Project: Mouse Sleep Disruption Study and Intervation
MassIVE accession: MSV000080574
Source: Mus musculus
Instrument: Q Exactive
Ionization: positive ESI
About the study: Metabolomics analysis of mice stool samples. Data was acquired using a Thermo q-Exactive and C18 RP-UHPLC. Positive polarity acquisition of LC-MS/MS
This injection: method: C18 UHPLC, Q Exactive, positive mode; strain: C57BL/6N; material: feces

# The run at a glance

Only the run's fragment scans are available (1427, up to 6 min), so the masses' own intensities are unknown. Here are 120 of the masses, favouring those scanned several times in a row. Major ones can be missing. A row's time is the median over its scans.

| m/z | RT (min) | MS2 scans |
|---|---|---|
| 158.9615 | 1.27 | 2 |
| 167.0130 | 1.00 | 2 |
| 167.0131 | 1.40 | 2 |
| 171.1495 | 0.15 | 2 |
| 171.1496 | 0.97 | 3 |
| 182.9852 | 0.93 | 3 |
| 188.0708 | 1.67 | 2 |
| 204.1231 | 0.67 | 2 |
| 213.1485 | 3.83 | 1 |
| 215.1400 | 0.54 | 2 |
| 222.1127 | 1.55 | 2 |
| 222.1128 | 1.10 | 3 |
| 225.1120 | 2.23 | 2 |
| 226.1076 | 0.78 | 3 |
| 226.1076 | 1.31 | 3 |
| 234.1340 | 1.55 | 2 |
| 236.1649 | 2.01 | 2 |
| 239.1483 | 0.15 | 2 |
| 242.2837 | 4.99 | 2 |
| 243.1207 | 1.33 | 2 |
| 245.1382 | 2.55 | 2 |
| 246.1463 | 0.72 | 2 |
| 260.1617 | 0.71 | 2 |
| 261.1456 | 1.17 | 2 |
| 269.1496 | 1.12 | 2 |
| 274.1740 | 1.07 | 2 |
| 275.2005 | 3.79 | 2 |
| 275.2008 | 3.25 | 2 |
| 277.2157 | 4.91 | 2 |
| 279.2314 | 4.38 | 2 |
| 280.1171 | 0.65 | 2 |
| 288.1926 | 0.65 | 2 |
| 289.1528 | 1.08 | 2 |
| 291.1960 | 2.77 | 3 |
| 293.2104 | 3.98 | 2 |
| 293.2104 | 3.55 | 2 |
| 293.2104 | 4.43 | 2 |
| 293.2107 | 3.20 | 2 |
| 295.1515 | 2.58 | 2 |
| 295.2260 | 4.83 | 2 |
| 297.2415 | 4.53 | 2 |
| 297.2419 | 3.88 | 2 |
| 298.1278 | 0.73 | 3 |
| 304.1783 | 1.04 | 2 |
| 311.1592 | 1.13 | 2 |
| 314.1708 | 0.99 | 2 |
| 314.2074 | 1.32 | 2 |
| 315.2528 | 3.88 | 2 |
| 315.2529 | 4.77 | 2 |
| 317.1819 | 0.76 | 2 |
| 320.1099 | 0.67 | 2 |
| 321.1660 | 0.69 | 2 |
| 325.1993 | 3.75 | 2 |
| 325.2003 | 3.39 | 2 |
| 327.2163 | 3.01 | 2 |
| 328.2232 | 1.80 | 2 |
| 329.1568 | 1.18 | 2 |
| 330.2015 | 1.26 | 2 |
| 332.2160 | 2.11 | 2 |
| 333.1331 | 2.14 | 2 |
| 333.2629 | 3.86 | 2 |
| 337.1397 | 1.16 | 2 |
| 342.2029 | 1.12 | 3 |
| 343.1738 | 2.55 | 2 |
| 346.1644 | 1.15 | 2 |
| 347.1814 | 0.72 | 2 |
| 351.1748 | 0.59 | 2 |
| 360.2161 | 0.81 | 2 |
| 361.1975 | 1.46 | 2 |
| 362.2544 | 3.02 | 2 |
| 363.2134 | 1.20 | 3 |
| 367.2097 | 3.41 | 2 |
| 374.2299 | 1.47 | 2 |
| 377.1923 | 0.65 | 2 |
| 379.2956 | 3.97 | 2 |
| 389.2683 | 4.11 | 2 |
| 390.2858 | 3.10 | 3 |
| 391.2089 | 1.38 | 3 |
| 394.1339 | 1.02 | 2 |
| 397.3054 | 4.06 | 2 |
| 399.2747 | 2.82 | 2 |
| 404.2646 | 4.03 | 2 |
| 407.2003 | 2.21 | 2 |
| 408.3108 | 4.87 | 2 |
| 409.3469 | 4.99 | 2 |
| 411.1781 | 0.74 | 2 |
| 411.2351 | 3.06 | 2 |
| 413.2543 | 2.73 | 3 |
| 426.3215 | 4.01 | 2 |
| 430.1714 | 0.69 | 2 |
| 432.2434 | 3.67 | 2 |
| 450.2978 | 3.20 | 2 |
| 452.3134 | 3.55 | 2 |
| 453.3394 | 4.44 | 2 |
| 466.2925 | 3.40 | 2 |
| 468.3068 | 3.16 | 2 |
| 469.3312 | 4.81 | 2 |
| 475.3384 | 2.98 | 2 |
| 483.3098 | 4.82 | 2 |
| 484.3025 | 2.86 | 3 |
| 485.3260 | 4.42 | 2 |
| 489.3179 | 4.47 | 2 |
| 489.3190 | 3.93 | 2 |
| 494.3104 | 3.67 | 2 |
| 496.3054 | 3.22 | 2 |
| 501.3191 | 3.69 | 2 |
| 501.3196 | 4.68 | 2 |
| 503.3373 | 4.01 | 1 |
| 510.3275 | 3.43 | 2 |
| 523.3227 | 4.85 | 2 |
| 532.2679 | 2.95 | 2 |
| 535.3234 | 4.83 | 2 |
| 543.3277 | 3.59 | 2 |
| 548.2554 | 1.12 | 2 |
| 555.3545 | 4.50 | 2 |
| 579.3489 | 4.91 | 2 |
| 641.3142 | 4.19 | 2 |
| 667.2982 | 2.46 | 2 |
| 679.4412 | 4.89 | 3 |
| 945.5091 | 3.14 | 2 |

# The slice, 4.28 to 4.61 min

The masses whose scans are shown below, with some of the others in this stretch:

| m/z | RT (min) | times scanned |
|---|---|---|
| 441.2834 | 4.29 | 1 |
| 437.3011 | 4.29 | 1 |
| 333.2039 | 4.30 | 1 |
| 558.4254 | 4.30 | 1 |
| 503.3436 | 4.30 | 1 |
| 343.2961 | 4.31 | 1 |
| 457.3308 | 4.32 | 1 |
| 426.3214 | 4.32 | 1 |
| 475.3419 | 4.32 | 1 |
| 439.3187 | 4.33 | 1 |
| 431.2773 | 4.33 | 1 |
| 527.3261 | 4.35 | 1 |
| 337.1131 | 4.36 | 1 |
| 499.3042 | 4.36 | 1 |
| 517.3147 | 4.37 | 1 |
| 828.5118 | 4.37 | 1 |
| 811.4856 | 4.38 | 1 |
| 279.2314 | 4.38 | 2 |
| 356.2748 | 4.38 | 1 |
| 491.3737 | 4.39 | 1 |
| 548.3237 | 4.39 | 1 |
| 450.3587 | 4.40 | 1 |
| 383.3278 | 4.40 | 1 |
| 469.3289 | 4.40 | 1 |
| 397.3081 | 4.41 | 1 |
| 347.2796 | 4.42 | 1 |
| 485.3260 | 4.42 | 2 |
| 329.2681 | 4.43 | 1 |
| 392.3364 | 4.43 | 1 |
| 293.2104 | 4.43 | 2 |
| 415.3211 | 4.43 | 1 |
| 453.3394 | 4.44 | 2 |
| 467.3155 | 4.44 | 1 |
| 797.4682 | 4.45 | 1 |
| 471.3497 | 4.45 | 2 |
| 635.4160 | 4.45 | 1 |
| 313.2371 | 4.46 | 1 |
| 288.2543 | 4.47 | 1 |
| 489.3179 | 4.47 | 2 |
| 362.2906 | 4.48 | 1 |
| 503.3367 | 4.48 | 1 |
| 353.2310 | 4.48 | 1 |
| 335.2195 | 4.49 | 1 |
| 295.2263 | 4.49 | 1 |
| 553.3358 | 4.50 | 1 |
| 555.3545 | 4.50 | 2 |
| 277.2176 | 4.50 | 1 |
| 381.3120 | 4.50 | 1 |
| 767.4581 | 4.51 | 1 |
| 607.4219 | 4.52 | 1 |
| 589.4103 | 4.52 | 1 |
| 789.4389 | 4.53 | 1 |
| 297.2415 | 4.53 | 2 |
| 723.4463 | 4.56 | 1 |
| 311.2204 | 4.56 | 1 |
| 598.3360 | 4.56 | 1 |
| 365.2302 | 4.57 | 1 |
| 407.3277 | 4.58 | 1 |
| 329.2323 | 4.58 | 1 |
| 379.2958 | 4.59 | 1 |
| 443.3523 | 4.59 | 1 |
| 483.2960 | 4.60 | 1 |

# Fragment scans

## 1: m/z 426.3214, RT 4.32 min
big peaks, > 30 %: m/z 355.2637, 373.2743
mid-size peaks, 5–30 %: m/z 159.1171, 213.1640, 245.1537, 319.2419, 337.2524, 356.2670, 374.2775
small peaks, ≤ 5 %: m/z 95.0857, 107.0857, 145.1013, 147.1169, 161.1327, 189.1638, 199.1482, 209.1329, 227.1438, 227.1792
[M+NH4]+ of cholic acid (C24H40O5); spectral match. CC(CCC(=O)O)C1CCC2C3C(O)CC4CC(O)CCC4(C)C3CC(O)C12C. (Steroids and steroid derivatives).
Assigned peaks: 95.0857 C7H11+; 107.0857 C8H11+; 145.1013 C11H13+; 147.1169 C11H15+; 159.1171 C12H15+; 161.1327 C12H17+; 199.1482 C15H19+; 209.1329 C16H17+; 213.1640 C16H21+; 227.1438 C16H19O+; 227.1792 C17H23+; 337.2524 C24H33O+; 355.2637 C24H35O2+; 373.2743 C24H37O3+ (loss of 2 H2O + NH3)

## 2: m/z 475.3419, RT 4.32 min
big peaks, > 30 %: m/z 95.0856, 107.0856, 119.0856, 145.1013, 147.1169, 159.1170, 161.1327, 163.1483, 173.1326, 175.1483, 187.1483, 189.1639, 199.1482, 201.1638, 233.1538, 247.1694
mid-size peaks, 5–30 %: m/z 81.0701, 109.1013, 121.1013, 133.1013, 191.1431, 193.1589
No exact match. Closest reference: ilexgeninA, CC1CCC2(C(=O)O)CCC3(C)C(=CCC4C5(C)CCC(O)C(C)(C(=O)O)C5CCC43C)C2C1(C)O ([M+H]+ 503.3367), shifted by -27.9949 (-CO). 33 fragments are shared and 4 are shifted. That gives C29H46O5 ([M+H]+). The link is tentative.
Assigned peaks: 81.0701 C6H9+; 95.0856 C7H11+; 107.0856 C8H11+; 109.1013 C8H13+; 119.0856 C9H11+; 145.1013 C11H13+; 147.1169 C11H15+; 159.1170 C12H15+; 161.1327 C12H17+; 163.1483 C12H19+; 173.1326 C13H17+; 175.1483 C13H19+; 187.1483 C14H19+; 189.1639 C14H21+; 191.1431 C13H19O+; 193.1589 C13H21O+; 199.1482 C15H19+; 201.1638 C15H21+; 247.1694 C16H23O2+

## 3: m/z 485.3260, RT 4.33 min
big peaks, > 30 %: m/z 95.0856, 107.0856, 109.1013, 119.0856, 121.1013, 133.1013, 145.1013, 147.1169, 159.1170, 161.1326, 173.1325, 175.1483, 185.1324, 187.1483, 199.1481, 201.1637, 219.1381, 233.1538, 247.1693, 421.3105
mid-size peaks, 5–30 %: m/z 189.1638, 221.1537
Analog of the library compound (C=C(C)C1CCC2(C(=O)O)CCC3(C)C(CCC4C5(C)CCC(=O)C(C)(C)C5C(O)CC43C)C12); mass difference +13.9793, +O -H2. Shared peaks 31, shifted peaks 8. Ion C30H45O5+, neutral C30H44O5. Suggests CH2 oxidized to a carbonyl. The formula is firmer than the structure.
Assigned peaks: 95.0856 C7H11+; 107.0856 C8H11+; 109.1013 C8H13+; 119.0856 C9H11+; 145.1013 C11H13+; 147.1169 C11H15+; 159.1170 C12H15+; 161.1326 C12H17+; 173.1325 C13H17+; 175.1483 C13H19+; 185.1324 C14H17+; 187.1483 C14H19+; 189.1638 C14H21+; 199.1481 C15H19+; 201.1637 C15H21+; 219.1381 C14H19O2+; 233.1538 C15H21O2+; 421.3105 C29H41O2+ (loss of CH2O2 + H2O)

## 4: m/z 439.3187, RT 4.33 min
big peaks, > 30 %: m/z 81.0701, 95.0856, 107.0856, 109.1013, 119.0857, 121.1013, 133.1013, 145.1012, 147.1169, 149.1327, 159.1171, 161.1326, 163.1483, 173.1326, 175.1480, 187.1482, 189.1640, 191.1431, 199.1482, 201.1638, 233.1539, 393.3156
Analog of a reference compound (CC(=CCCC(C)C1CCC2(C)C3=CCC4C(C)(C)C(=O)CCC4(C)C3CCC12C)C(=O)O); mass difference -16.0313, -CH4. 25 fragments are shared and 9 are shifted. Likely C29H42O3, observed as [M+H]+. Treat the relationship as a lead only.
Assigned peaks: 81.0701 C6H9+; 95.0856 C7H11+; 107.0856 C8H11+; 109.1013 C8H13+; 119.0857 C9H11+; 145.1012 C11H13+; 147.1169 C11H15+; 149.1327 C11H17+; 159.1171 C12H15+; 161.1326 C12H17+; 163.1483 C12H19+; 173.1326 C13H17+; 175.1480 C13H19+; 187.1482 C14H19+; 189.1640 C14H21+; 191.1431 C13H19O+; 199.1482 C15H19+; 201.1638 C15H21+; 233.1539 C15H21O2+

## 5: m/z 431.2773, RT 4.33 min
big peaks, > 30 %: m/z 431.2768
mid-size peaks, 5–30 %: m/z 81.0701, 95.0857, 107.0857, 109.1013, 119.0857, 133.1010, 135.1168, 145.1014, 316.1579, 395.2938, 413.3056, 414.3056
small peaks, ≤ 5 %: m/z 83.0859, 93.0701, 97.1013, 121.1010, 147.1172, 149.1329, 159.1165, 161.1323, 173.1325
Comes out with scan 1, and together they fit one molecule, C24H40O5, as [M+NH4]+ there and [M+Na]+ here. Without that clue: [M+Na]+ of C24H40O5; a weak lead is Muricholic acid, CC(CCC(=O)O)C1CCC2C3C(O)C(O)C4CC(O)CCC4(C)C3CCC12C or something close to it. (p = 0.57).
Assigned peaks: 81.0701 C6H9+; 83.0859 C6H11+; 93.0701 C7H9+; 95.0857 C7H11+; 97.1013 C7H13+; 107.0857 C8H11+; 109.1013 C8H13+; 119.0857 C9H11+; 135.1168 C10H15+; 145.1014 C11H13+; 147.1172 C11H15+; 149.1329 C11H17+; 159.1165 C12H15+; 161.1323 C12H17+; 173.1325 C13H17+; 431.2768 precursor
Ranked candidates for C24H40O5 [M+Na]+: Muricholic acid, CC(CCC(=O)O)C1CCC2C3C(O)C(O)C4CC(O)CCC4(C)C3CCC12C (11%); 3alpha,11beta,12beta-Trihydroxy-5beta-cholan-24-oic Acid, CC(CCC(=O)O)C1CCC2C3CCC4CC(O)CCC4(C)C3C(O)C(O)C12C (6%); 1,3,12-Trihydroxycholan-24-oic acid, CC(CCC(=O)O)C1CCC2C3CCC4CC(O)CC(O)C4(C)C3CC(O)C12C (5%); 3beta,5alpha,6beta-Trihydroxycholan-24-oic Acid, CC(CCC(=O)O)C1CCC2C3CC(O)C4(O)CC(O)CCC4(C)C3CCC12C (3%); something else (75%)

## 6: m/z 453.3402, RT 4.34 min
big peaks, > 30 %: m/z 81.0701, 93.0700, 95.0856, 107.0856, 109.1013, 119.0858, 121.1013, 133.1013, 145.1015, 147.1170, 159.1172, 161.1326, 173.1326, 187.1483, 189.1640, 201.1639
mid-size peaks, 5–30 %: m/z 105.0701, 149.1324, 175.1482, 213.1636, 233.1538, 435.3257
Candidate ion formulas, none certain: C27H49O3S+, score 0.56; C23H49O8+, score 0.43. Assuming C27H49O3S+: peaks explained: 233.1538 C15H21O2+, 213.1636 C16H21+, 201.1639 C15H21+, 189.1640 C14H21+, 187.1483 C14H19+, 175.1482 C13H19+, 173.1326 C13H17+, 161.1326 C12H17+, 159.1172 C12H15+, 149.1324 C11H17+, 147.1170 C11H15+, 145.1015 C11H13+, 119.0858 C9H11+, 109.1013 C8H13+, 107.0856 C8H11+, 105.0701 C8H9+, 95.0856 C7H11+, 93.0700 C7H9+, 81.0701 C6H9+. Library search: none.

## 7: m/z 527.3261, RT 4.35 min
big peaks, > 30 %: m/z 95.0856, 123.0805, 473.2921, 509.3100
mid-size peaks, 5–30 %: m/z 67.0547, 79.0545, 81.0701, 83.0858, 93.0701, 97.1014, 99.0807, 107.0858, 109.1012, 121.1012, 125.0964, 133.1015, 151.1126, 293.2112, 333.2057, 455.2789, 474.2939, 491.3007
By mass alone: 151.1126 C10H15O+, 125.0964 C8H13O+, 109.1012 C8H13+, 107.0858 C8H11+, 99.0807 C6H11O+, 97.1014 C7H13+, 95.0856 C7H11+, 93.0701 C7H9+, 83.0858 C6H11+, 81.0701 C6H9+, 79.0545 C6H7+, 67.0547 C5H7+. No formula scored well. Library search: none.

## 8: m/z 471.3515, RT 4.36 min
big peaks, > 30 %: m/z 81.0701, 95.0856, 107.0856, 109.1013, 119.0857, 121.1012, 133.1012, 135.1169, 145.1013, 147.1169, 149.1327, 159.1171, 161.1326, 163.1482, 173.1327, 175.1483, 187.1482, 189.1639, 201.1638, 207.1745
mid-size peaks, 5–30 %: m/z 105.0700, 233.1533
By mass alone: 173.1327 C13H17+, 163.1482 C12H19+, 161.1326 C12H17+, 159.1171 C12H15+, 149.1327 C11H17+, 147.1169 C11H15+, 145.1013 C11H13+, 135.1169 C10H15+, 119.0857 C9H11+, 109.1013 C8H13+, 107.0856 C8H11+, 105.0700 C8H9+, 95.0856 C7H11+, 81.0701 C6H9+. Candidate ion formulas, none certain: C27H51O4S+, score 0.28. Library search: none.

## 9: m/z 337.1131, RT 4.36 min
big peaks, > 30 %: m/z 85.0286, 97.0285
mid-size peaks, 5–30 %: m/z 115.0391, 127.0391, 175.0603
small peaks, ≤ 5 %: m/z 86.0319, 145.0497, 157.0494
Formula only (level 4): ion C13H21O10+; adduct uncertain.
Assigned peaks: 85.0286 C4H5O2+; 97.0285 C5H5O2+; 115.0391 C5H7O3+; 127.0391 C6H7O3+; 175.0603 C7H11O5+

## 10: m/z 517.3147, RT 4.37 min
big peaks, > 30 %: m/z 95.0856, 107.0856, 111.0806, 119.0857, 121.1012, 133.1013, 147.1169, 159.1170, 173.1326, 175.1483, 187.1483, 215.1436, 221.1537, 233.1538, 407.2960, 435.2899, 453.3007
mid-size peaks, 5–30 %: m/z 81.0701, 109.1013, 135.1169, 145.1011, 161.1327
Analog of ilexgeninA (CC1CCC2(C(=O)O)CCC3(C)C(=CCC4C5(C)CCC(O)C(C)(C(=O)O)C5CCC43C)C2C1(C)O); mass difference +13.9793, +O -H2. (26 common, 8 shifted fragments) Likely C30H44O7, observed as [M+H]+. Likely change: CH2 oxidized to a carbonyl. The formula is firmer than the structure.
Assigned peaks: 81.0701 C6H9+; 95.0856 C7H11+; 107.0856 C8H11+; 109.1013 C8H13+; 119.0857 C9H11+; 135.1169 C10H15+; 145.1011 C11H13+; 147.1169 C11H15+; 159.1170 C12H15+; 161.1327 C12H17+; 173.1326 C13H17+; 175.1483 C13H19+; 187.1483 C14H19+; 215.1436 C15H19O+; 221.1537 C14H21O2+; 233.1538 C15H21O2+; 407.2960 C28H39O2+; 435.2899 C29H39O3+; 453.3007 C29H41O4+ (loss of CH2O2 + H2O)

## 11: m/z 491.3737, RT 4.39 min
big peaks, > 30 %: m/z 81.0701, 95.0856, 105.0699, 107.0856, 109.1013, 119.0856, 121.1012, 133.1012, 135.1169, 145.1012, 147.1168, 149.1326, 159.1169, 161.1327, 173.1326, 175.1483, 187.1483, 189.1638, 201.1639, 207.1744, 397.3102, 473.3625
Level 3: related to the [M+H]+ ion of Protopanaxatriol, CC(C)=CCCC(C)(O)C1CCC2(C)C1C(O)CC1C3(C)CCC(O)C(C)(C)C3C(O)CC12C, with +O -H2 (+13.9793 Da). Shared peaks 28, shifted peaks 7. Formula C30H50O5, [M+H]+. The formula is firmer than the structure.
Assigned peaks: 81.0701 C6H9+; 95.0856 C7H11+; 105.0699 C8H9+; 107.0856 C8H11+; 109.1013 C8H13+; 119.0856 C9H11+; 135.1169 C10H15+; 145.1012 C11H13+; 147.1168 C11H15+; 149.1326 C11H17+; 159.1169 C12H15+; 161.1327 C12H17+; 173.1326 C13H17+; 175.1483 C13H19+; 187.1483 C14H19+; 189.1638 C14H21+; 207.1744 C14H23O+; 473.3625 C30H49O4+ (loss of H2O)

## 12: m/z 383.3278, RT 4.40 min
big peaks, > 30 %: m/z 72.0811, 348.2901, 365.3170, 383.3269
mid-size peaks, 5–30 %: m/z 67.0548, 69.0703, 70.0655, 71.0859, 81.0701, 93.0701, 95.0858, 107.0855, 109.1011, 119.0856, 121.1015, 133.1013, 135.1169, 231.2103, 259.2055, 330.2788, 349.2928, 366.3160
Likely formula C22H42N2O3 ([M+H]+, ion C22H43N2O3+). (p = 0.95).
Assigned peaks: 67.0548 C5H7+; 69.0703 C5H9+; 70.0655 C4H8N+; 71.0859 C5H11+; 72.0811 C4H10N+; 81.0701 C6H9+; 93.0701 C7H9+; 95.0858 C7H11+; 107.0855 C8H11+; 109.1011 C8H13+; 119.0856 C9H11+; 135.1169 C10H15+; 330.2788 C22H36NO+ (loss of 2 H2O + NH3); 348.2901 C22H38NO2+ (loss of H2O + NH3); 365.3170 C22H41N2O2+ (loss of H2O); 383.3269 precursor

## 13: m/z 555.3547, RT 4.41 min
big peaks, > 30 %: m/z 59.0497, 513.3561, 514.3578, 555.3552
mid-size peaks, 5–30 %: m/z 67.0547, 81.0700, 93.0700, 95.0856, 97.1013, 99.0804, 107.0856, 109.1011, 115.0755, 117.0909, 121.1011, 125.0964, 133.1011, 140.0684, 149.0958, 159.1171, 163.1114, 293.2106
Likely formula C30H50O9 ([M+H]+, ion C30H51O9+). A better scan would help confirm this. (p = 0.81).
Assigned peaks: 59.0497 C3H7O+; 67.0547 C5H7+; 81.0700 C6H9+; 93.0700 C7H9+; 95.0856 C7H11+; 97.1013 C7H13+; 99.0804 C6H11O+; 107.0856 C8H11+; 109.1011 C8H13+; 115.0755 C6H11O2+; 117.0909 C6H13O2+; 125.0964 C8H13O+; 149.0958 C10H13O+; 159.1171 C12H15+; 163.1114 C11H15O+; 293.2106 C18H29O3+; 555.3552 precursor

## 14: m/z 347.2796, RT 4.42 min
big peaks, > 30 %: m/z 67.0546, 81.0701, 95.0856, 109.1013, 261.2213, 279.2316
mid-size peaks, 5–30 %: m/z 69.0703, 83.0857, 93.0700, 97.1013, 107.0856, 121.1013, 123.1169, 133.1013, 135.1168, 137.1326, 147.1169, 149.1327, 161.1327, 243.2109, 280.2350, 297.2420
Likely formula C19H38O5 ([M+H]+, ion C19H39O5+). (p = 0.98). Likely class: Fatty Acyls.
Assigned peaks: 67.0546 C5H7+; 69.0703 C5H9+; 81.0701 C6H9+; 83.0857 C6H11+; 93.0700 C7H9+; 95.0856 C7H11+; 97.1013 C7H13+; 107.0856 C8H11+; 109.1013 C8H13+; 123.1169 C9H15+; 135.1168 C10H15+; 137.1326 C10H17+; 147.1169 C11H15+; 149.1327 C11H17+; 161.1327 C12H17+; 243.2109 C18H27+; 261.2213 C18H29O+; 279.2316 C18H31O2+; 297.2420 C18H33O3+
Ranked candidates for C19H38O5 [M+H]+: methyl 9,10,18-trihydroxyoctadecanoate, COC(=O)CCCCCCCC(O)C(O)CCCCCCCCO (4%); 9,18-dihydroxy-10-methoxyoctadecanoic acid, COC(CCCCCCCCO)C(O)CCCCCCCC(=O)O (4%); 10,18-dihydroxy-9-methoxyoctadecanoic acid, COC(CCCCCCCC(=O)O)C(O)CCCCCCCCO (4%); something else (88%)

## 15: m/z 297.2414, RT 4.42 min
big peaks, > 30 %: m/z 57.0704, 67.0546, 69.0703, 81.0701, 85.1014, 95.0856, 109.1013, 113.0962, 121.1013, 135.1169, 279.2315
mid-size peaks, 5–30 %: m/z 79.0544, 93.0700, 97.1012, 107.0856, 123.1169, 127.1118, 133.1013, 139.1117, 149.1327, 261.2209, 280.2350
Ion formula C18H33O3+; adduct and structure open. (p = 1.00).
Assigned peaks: 57.0704 C4H9+; 67.0546 C5H7+; 69.0703 C5H9+; 79.0544 C6H7+; 81.0701 C6H9+; 85.1014 C6H13+; 93.0700 C7H9+; 95.0856 C7H11+; 97.1012 C7H13+; 107.0856 C8H11+; 109.1013 C8H13+; 113.0962 C7H13O+; 123.1169 C9H15+; 127.1118 C8H15O+; 135.1169 C10H15+; 139.1117 C9H15O+; 149.1327 C11H17+; 261.2209 C18H29O+ (loss of 2 H2O); 279.2315 C18H31O2+ (loss of H2O)

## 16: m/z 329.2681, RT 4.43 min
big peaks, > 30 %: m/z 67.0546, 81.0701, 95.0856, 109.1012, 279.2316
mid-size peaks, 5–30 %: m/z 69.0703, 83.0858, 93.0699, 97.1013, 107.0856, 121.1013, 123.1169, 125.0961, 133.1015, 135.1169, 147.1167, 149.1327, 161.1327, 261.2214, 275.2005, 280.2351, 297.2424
Comes out with scan 14, and the two masses fit one molecule, C19H38O5, as [M+H]+ there and [M+H-H2O]+ here. The ion is then C19H37O4+.
Assigned peaks: 67.0546 C5H7+; 69.0703 C5H9+; 81.0701 C6H9+; 83.0858 C6H11+; 93.0699 C7H9+; 95.0856 C7H11+; 97.1013 C7H13+; 107.0856 C8H11+; 109.1012 C8H13+; 123.1169 C9H15+; 125.0961 C8H13O+; 135.1169 C10H15+; 147.1167 C11H15+; 149.1327 C11H17+; 161.1327 C12H17+; 279.2316 C18H31O2+; 297.2424 C18H33O3+ (loss of CH4O)

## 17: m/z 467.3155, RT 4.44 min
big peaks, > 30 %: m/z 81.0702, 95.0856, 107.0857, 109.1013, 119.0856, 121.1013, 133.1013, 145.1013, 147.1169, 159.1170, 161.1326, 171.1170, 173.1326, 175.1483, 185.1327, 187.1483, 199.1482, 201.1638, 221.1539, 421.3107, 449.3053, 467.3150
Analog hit: Asiatic Acid | CC1CCC2(C(=O)O)CCC3(C)C(=CCC4C5(C)CC(O)C(O)C(C)(CO)C5CCC43C)C2C1C | [M+H-H2O]+ | delta -4.0313 | -H4. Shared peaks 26, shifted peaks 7. That gives C30H43O4+. The link is tentative.
Assigned peaks: 81.0702 C6H9+; 95.0856 C7H11+; 107.0857 C8H11+; 109.1013 C8H13+; 119.0856 C9H11+; 145.1013 C11H13+; 147.1169 C11H15+; 159.1170 C12H15+; 161.1326 C12H17+; 171.1170 C13H15+; 173.1326 C13H17+; 175.1483 C13H19+; 185.1327 C14H17+; 187.1483 C14H19+; 199.1482 C15H19+; 201.1638 C15H21+; 421.3107 C29H41O2+ (loss of CH2O2); 449.3053 C30H41O3+ (loss of H2O); 467.3150 precursor

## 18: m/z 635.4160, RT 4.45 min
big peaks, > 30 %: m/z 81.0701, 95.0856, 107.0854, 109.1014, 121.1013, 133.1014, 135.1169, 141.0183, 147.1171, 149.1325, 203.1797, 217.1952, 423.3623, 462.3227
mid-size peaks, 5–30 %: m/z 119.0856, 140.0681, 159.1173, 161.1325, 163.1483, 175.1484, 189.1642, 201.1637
Likely formula C36H58O9 ([M+H]+, ion C36H59O9+). (p = 0.88).
Assigned peaks: 81.0701 C6H9+; 95.0856 C7H11+; 107.0854 C8H11+; 109.1014 C8H13+; 119.0856 C9H11+; 135.1169 C10H15+; 141.0183 C6H5O4+; 147.1171 C11H15+; 149.1325 C11H17+; 159.1173 C12H15+; 161.1325 C12H17+; 163.1483 C12H19+; 175.1484 C13H19+; 189.1642 C14H21+; 201.1637 C15H21+; 203.1797 C15H23+; 217.1952 C16H25+; 423.3623 C30H47O+
Ranked candidates for C36H58O9 [M+H]+: soyasapogenol B 3-O-beta-glucuronide, CC1(C)CC(O)C2(C)CCC3(C)C(=CCC4C5(C)CCC(OC6OC(C(=O)O)C(O)C(O)C6O)C(C)(CO)C5CCC43C)C2C1 (17%); something else (83%)

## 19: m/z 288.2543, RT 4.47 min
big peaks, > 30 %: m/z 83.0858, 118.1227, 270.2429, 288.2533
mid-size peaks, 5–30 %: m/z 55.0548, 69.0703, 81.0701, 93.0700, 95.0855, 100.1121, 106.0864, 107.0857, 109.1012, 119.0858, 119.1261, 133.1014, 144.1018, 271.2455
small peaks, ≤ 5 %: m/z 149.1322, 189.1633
Likely formula C16H33NO3 ([M+H]+, ion C16H34NO3+). (p = 0.96).
Assigned peaks: 55.0548 C4H7+; 69.0703 C5H9+; 81.0701 C6H9+; 83.0858 C6H11+; 93.0700 C7H9+; 95.0855 C7H11+; 100.1121 C6H14N+; 106.0864 C4H12NO2+; 107.0857 C8H11+; 109.1012 C8H13+; 118.1227 C6H16NO+; 119.0858 C9H11+; 144.1018 C7H14NO2+; 149.1322 C11H17+; 270.2429 C16H32NO2+ (loss of H2O); 288.2533 precursor

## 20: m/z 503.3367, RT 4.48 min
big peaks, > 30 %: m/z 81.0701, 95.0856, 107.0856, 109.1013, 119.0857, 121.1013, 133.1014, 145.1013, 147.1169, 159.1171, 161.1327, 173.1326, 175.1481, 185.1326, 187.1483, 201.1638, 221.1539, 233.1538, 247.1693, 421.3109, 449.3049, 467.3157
Likely formula C30H46O6 ([M+H]+, ion C30H47O6+). (p = 0.84).
Assigned peaks: 81.0701 C6H9+; 95.0856 C7H11+; 107.0856 C8H11+; 109.1013 C8H13+; 119.0857 C9H11+; 145.1013 C11H13+; 147.1169 C11H15+; 159.1171 C12H15+; 161.1327 C12H17+; 173.1326 C13H17+; 175.1481 C13H19+; 185.1326 C14H17+; 187.1483 C14H19+; 201.1638 C15H21+; 221.1539 C14H21O2+; 233.1538 C15H21O2+; 247.1693 C16H23O2+; 421.3109 C29H41O2+; 449.3049 C30H41O3+ (loss of 3 H2O); 467.3157 C30H43O4+ (loss of 2 H2O)

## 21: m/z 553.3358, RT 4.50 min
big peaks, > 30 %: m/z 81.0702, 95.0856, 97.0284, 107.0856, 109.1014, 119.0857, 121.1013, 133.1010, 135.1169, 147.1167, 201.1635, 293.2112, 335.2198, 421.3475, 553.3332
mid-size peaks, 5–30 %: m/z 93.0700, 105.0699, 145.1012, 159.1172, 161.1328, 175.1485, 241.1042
By mass alone: 161.1328 C12H17+, 159.1172 C12H15+, 147.1167 C11H15+, 145.1012 C11H13+, 135.1169 C10H15+, 119.0857 C9H11+, 109.1014 C8H13+, 107.0856 C8H11+, 105.0699 C8H9+, 95.0856 C7H11+, 93.0700 C7H9+, 81.0702 C6H9+. No formula scored well. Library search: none.

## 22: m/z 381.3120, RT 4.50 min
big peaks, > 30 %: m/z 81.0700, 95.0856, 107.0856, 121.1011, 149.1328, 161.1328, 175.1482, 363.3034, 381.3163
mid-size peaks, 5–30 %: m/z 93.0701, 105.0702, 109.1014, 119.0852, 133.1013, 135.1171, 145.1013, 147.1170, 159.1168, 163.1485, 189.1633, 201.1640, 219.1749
Candidate ion formulas, none certain: C22H41N2O3+, score 0.74. The first would be C22H40N2O3 as [M+H]+. Assuming C22H41N2O3+: assigned ions: 219.1749 C15H23O+, 201.1640 C15H21+, 189.1633 C14H21+, 175.1482 C13H19+, 163.1485 C12H19+, 161.1328 C12H17+, 159.1168 C12H15+, 149.1328 C11H17+, 147.1170 C11H15+, 145.1013 C11H13+, 135.1171 C10H15+, 119.0852 C9H11+, 109.1014 C8H13+, 107.0856 C8H11+, 105.0702 C8H9+, 95.0856 C7H11+, 93.0701 C7H9+, 81.0700 C6H9+. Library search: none. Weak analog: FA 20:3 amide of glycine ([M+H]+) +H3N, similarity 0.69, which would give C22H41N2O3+.

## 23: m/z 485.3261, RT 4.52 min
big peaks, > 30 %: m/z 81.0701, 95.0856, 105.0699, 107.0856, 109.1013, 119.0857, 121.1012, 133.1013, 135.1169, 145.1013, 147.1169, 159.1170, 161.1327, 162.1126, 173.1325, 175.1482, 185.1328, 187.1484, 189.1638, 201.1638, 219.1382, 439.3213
Comes out with scan 20, and together they fit one molecule, C30H46O6, as [M+H]+ there and [M+H-H2O]+ here. So this ion is probably C30H45O5+.
Assigned peaks: 81.0701 C6H9+; 95.0856 C7H11+; 105.0699 C8H9+; 107.0856 C8H11+; 109.1013 C8H13+; 119.0857 C9H11+; 135.1169 C10H15+; 145.1013 C11H13+; 147.1169 C11H15+; 159.1170 C12H15+; 161.1327 C12H17+; 173.1325 C13H17+; 175.1482 C13H19+; 185.1328 C14H17+; 187.1484 C14H19+; 189.1638 C14H21+; 201.1638 C15H21+; 219.1382 C14H19O2+; 439.3213 C29H43O3+ (loss of CH2O2)

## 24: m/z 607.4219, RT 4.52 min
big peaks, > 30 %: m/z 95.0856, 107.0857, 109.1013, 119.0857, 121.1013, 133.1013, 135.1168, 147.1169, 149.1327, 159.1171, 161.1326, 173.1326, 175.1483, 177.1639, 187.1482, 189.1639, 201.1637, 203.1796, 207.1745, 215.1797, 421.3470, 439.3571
Likely formula C35H58O8 ([M+H]+, ion C35H59O8+). (p = 0.96). Likely class: Prenol lipids.
Assigned peaks: 95.0856 C7H11+; 107.0857 C8H11+; 109.1013 C8H13+; 119.0857 C9H11+; 135.1168 C10H15+; 147.1169 C11H15+; 149.1327 C11H17+; 159.1171 C12H15+; 161.1326 C12H17+; 173.1326 C13H17+; 175.1483 C13H19+; 177.1639 C13H21+; 187.1482 C14H19+; 189.1639 C14H21+; 201.1637 C15H21+; 203.1796 C15H23+; 207.1745 C14H23O+; 215.1797 C16H23+; 439.3571 C30H47O2+
Ranked candidates for C35H58O8 [M+H]+: CC1(C)CC2C3=CCC4C5(C)CCC(O)C(C)(CO)C5CCC4(C)C3(C)CCC2(C)C(OC2OCC(O)C(O)C2O)C1O (13%); CC1(C)CC2C3=CCC4C5(C)CCC(O)C(C)(CO)C5CCC4(C)C3(C)CCC2(C)C(O)C1OC1OCC(O)C(O)C1O (5%); something else (82%)

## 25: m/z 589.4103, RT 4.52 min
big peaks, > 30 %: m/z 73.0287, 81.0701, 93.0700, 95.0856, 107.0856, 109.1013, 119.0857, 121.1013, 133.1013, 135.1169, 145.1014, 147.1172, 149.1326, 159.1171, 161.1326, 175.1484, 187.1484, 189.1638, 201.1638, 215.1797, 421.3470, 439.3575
Elutes with scan 24, and the two masses fit one molecule, C35H58O8, as [M+H]+ there and [M+H-H2O]+ here. So this ion is probably C35H57O7+.
Assigned peaks: 73.0287 C3H5O2+; 81.0701 C6H9+; 93.0700 C7H9+; 95.0856 C7H11+; 107.0856 C8H11+; 109.1013 C8H13+; 119.0857 C9H11+; 135.1169 C10H15+; 145.1014 C11H13+; 147.1172 C11H15+; 149.1326 C11H17+; 159.1171 C12H15+; 161.1326 C12H17+; 175.1484 C13H19+; 187.1484 C14H19+; 189.1638 C14H21+; 201.1638 C15H21+; 215.1797 C16H23+; 421.3470 C30H45O+; 439.3575 C30H47O2+

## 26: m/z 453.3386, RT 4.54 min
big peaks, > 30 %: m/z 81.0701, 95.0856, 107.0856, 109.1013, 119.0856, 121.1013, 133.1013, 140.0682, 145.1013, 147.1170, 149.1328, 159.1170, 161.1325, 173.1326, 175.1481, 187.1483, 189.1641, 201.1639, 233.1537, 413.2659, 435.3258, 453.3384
Ion formula C30H45O3+; adduct and structure open. (p = 1.00).
Assigned peaks: 81.0701 C6H9+; 95.0856 C7H11+; 107.0856 C8H11+; 109.1013 C8H13+; 119.0856 C9H11+; 145.1013 C11H13+; 147.1170 C11H15+; 149.1328 C11H17+; 159.1170 C12H15+; 161.1325 C12H17+; 173.1326 C13H17+; 175.1481 C13H19+; 187.1483 C14H19+; 189.1641 C14H21+; 201.1639 C15H21+; 233.1537 C15H21O2+; 435.3258 C30H43O2+ (loss of H2O); 453.3384 precursor

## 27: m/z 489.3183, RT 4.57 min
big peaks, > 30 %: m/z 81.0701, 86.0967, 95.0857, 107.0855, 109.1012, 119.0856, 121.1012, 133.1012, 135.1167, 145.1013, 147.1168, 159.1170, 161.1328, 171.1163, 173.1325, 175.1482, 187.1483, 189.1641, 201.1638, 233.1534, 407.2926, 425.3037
Mass differences fit CH2O2 + H2O to 425.3037. By mass alone: 173.1325 C13H17+, 171.1163 C13H15+, 161.1328 C12H17+, 159.1170 C12H15+, 147.1168 C11H15+, 145.1013 C11H13+, 135.1167 C10H15+, 119.0856 C9H11+, 109.1012 C8H13+, 107.0855 C8H11+, 95.0857 C7H11+, 86.0967 C5H12N+, 81.0701 C6H9+. Commonly read as 86.0967 (leucine or isoleucine immonium), though other structures fit. Candidate ion formulas, none certain: C24H45N2O8+, score 0.17. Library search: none.

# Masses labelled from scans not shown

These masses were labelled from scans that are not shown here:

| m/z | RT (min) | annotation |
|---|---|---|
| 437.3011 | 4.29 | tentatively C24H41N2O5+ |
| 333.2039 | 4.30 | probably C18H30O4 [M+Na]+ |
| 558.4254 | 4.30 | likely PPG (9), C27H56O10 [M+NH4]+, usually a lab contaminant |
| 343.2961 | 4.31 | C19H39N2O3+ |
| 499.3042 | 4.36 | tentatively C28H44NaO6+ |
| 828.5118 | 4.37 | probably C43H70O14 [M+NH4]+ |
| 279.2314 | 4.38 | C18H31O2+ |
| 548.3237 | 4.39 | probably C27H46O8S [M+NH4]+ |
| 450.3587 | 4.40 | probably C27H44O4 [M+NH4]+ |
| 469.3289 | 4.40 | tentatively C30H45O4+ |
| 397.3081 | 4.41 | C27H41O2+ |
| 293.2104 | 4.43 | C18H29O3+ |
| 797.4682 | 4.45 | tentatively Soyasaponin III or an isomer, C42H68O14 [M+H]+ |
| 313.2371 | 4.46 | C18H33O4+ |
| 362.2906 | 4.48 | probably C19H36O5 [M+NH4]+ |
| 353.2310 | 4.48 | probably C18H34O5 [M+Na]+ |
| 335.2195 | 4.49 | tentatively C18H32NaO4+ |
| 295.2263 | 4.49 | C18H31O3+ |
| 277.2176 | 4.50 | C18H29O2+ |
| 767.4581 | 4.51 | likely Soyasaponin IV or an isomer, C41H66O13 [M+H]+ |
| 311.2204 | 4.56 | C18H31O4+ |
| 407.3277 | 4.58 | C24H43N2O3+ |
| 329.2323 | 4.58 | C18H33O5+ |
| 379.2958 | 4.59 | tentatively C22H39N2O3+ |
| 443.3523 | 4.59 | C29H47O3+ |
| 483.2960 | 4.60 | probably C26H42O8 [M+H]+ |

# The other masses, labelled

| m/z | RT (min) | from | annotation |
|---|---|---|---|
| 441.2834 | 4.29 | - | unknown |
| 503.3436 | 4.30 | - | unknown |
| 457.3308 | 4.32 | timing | probably [M+H-H2O]+ of the molecule that gives 475.3419 (C29H46O5) |
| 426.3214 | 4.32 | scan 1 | putatively cholic acid, C24H40O5 [M+NH4]+ |
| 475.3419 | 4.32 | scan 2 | probably C29H46O5 [M+H]+ |
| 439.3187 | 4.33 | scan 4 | probably C29H42O3 [M+H]+ |
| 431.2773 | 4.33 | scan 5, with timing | tentatively Muricholic acid or an isomer, C24H40O5 [M+Na]+, though it may just be [M+Na]+ of the molecule that gives 426.3214 (putatively cholic acid) |
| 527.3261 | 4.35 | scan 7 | unknown |
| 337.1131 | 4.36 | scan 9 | C13H21O10+ |
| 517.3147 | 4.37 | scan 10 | probably C30H44O7 [M+H]+ |
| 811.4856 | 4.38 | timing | probably [M+H]+ of the molecule that gives 828.5118 (C43H70O14) |
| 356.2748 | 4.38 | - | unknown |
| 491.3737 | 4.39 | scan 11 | probably C30H50O5 [M+H]+ |
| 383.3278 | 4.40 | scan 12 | probably C22H42N2O3 [M+H]+ |
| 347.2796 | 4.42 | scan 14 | probably C19H38O5 [M+H]+ |
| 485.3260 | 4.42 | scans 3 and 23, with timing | probably [M+H-H2O]+ of the molecule that gives 503.3367 (C30H46O6) |
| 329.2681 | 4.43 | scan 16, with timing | probably [M+H-H2O]+ of the molecule that gives 347.2796 (C19H38O5) |
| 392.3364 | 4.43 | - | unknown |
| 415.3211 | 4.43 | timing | probably [M+H-H2O]+ of the molecule that gives 450.3587 (C27H44O4) |
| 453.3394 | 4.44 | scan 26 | C30H45O3+ |
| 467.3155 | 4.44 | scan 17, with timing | probably [M+H-2H2O]+ of the molecule that gives 503.3367 (C30H46O6) |
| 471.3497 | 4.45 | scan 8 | unknown |
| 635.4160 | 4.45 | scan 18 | probably C36H58O9 [M+H]+ |
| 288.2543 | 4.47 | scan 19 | probably C16H33NO3 [M+H]+ |
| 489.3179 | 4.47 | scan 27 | unknown |
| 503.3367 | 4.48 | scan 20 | probably C30H46O6 [M+H]+ |
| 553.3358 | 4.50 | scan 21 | unknown |
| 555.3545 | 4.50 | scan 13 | probably C30H50O9 [M+H]+ |
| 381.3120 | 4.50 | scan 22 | unknown |
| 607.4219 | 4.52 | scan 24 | probably C35H58O8 [M+H]+ |
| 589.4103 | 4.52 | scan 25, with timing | probably [M+H-H2O]+ of the molecule that gives 607.4219 (C35H58O8) |
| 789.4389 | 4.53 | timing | probably [M+Na]+ of the molecule that gives 767.4581 (likely Soyasaponin IV or an isomer) |
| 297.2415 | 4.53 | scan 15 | C18H33O3+ |
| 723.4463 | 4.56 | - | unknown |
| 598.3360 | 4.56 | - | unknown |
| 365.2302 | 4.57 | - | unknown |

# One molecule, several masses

- At 4.32 min, 2 masses probably come from one molecule, C29H46O5: 475.3419 [M+H]+ and 457.3308 [M+H-H2O]+.
- At 4.37 min, 2 masses probably come from one molecule, C43H70O14: 828.5118 [M+NH4]+ and 811.4856 [M+H]+.
- At 4.40 min, 2 masses probably come from one molecule, C27H44O4: 450.3587 [M+NH4]+ and 415.3211 [M+H-H2O]+.
- At 4.42 min, 2 masses probably come from one molecule, C19H38O5: 347.2796 [M+H]+ and 329.2681 [M+H-H2O]+.
- At 4.48 min, 3 masses probably come from one molecule, C30H46O6: 503.3367 [M+H]+, 485.3260 [M+H-H2O]+ and 467.3155 [M+H-2H2O]+.
- At 4.51 min, 2 masses probably come from one molecule, likely Soyasaponin IV or an isomer (C41H66O13): 767.4581 [M+H]+ and 789.4389 [M+Na]+.
- At 4.52 min, 2 masses probably come from one molecule, C35H58O8: 607.4219 [M+H]+ and 589.4103 [M+H-H2O]+.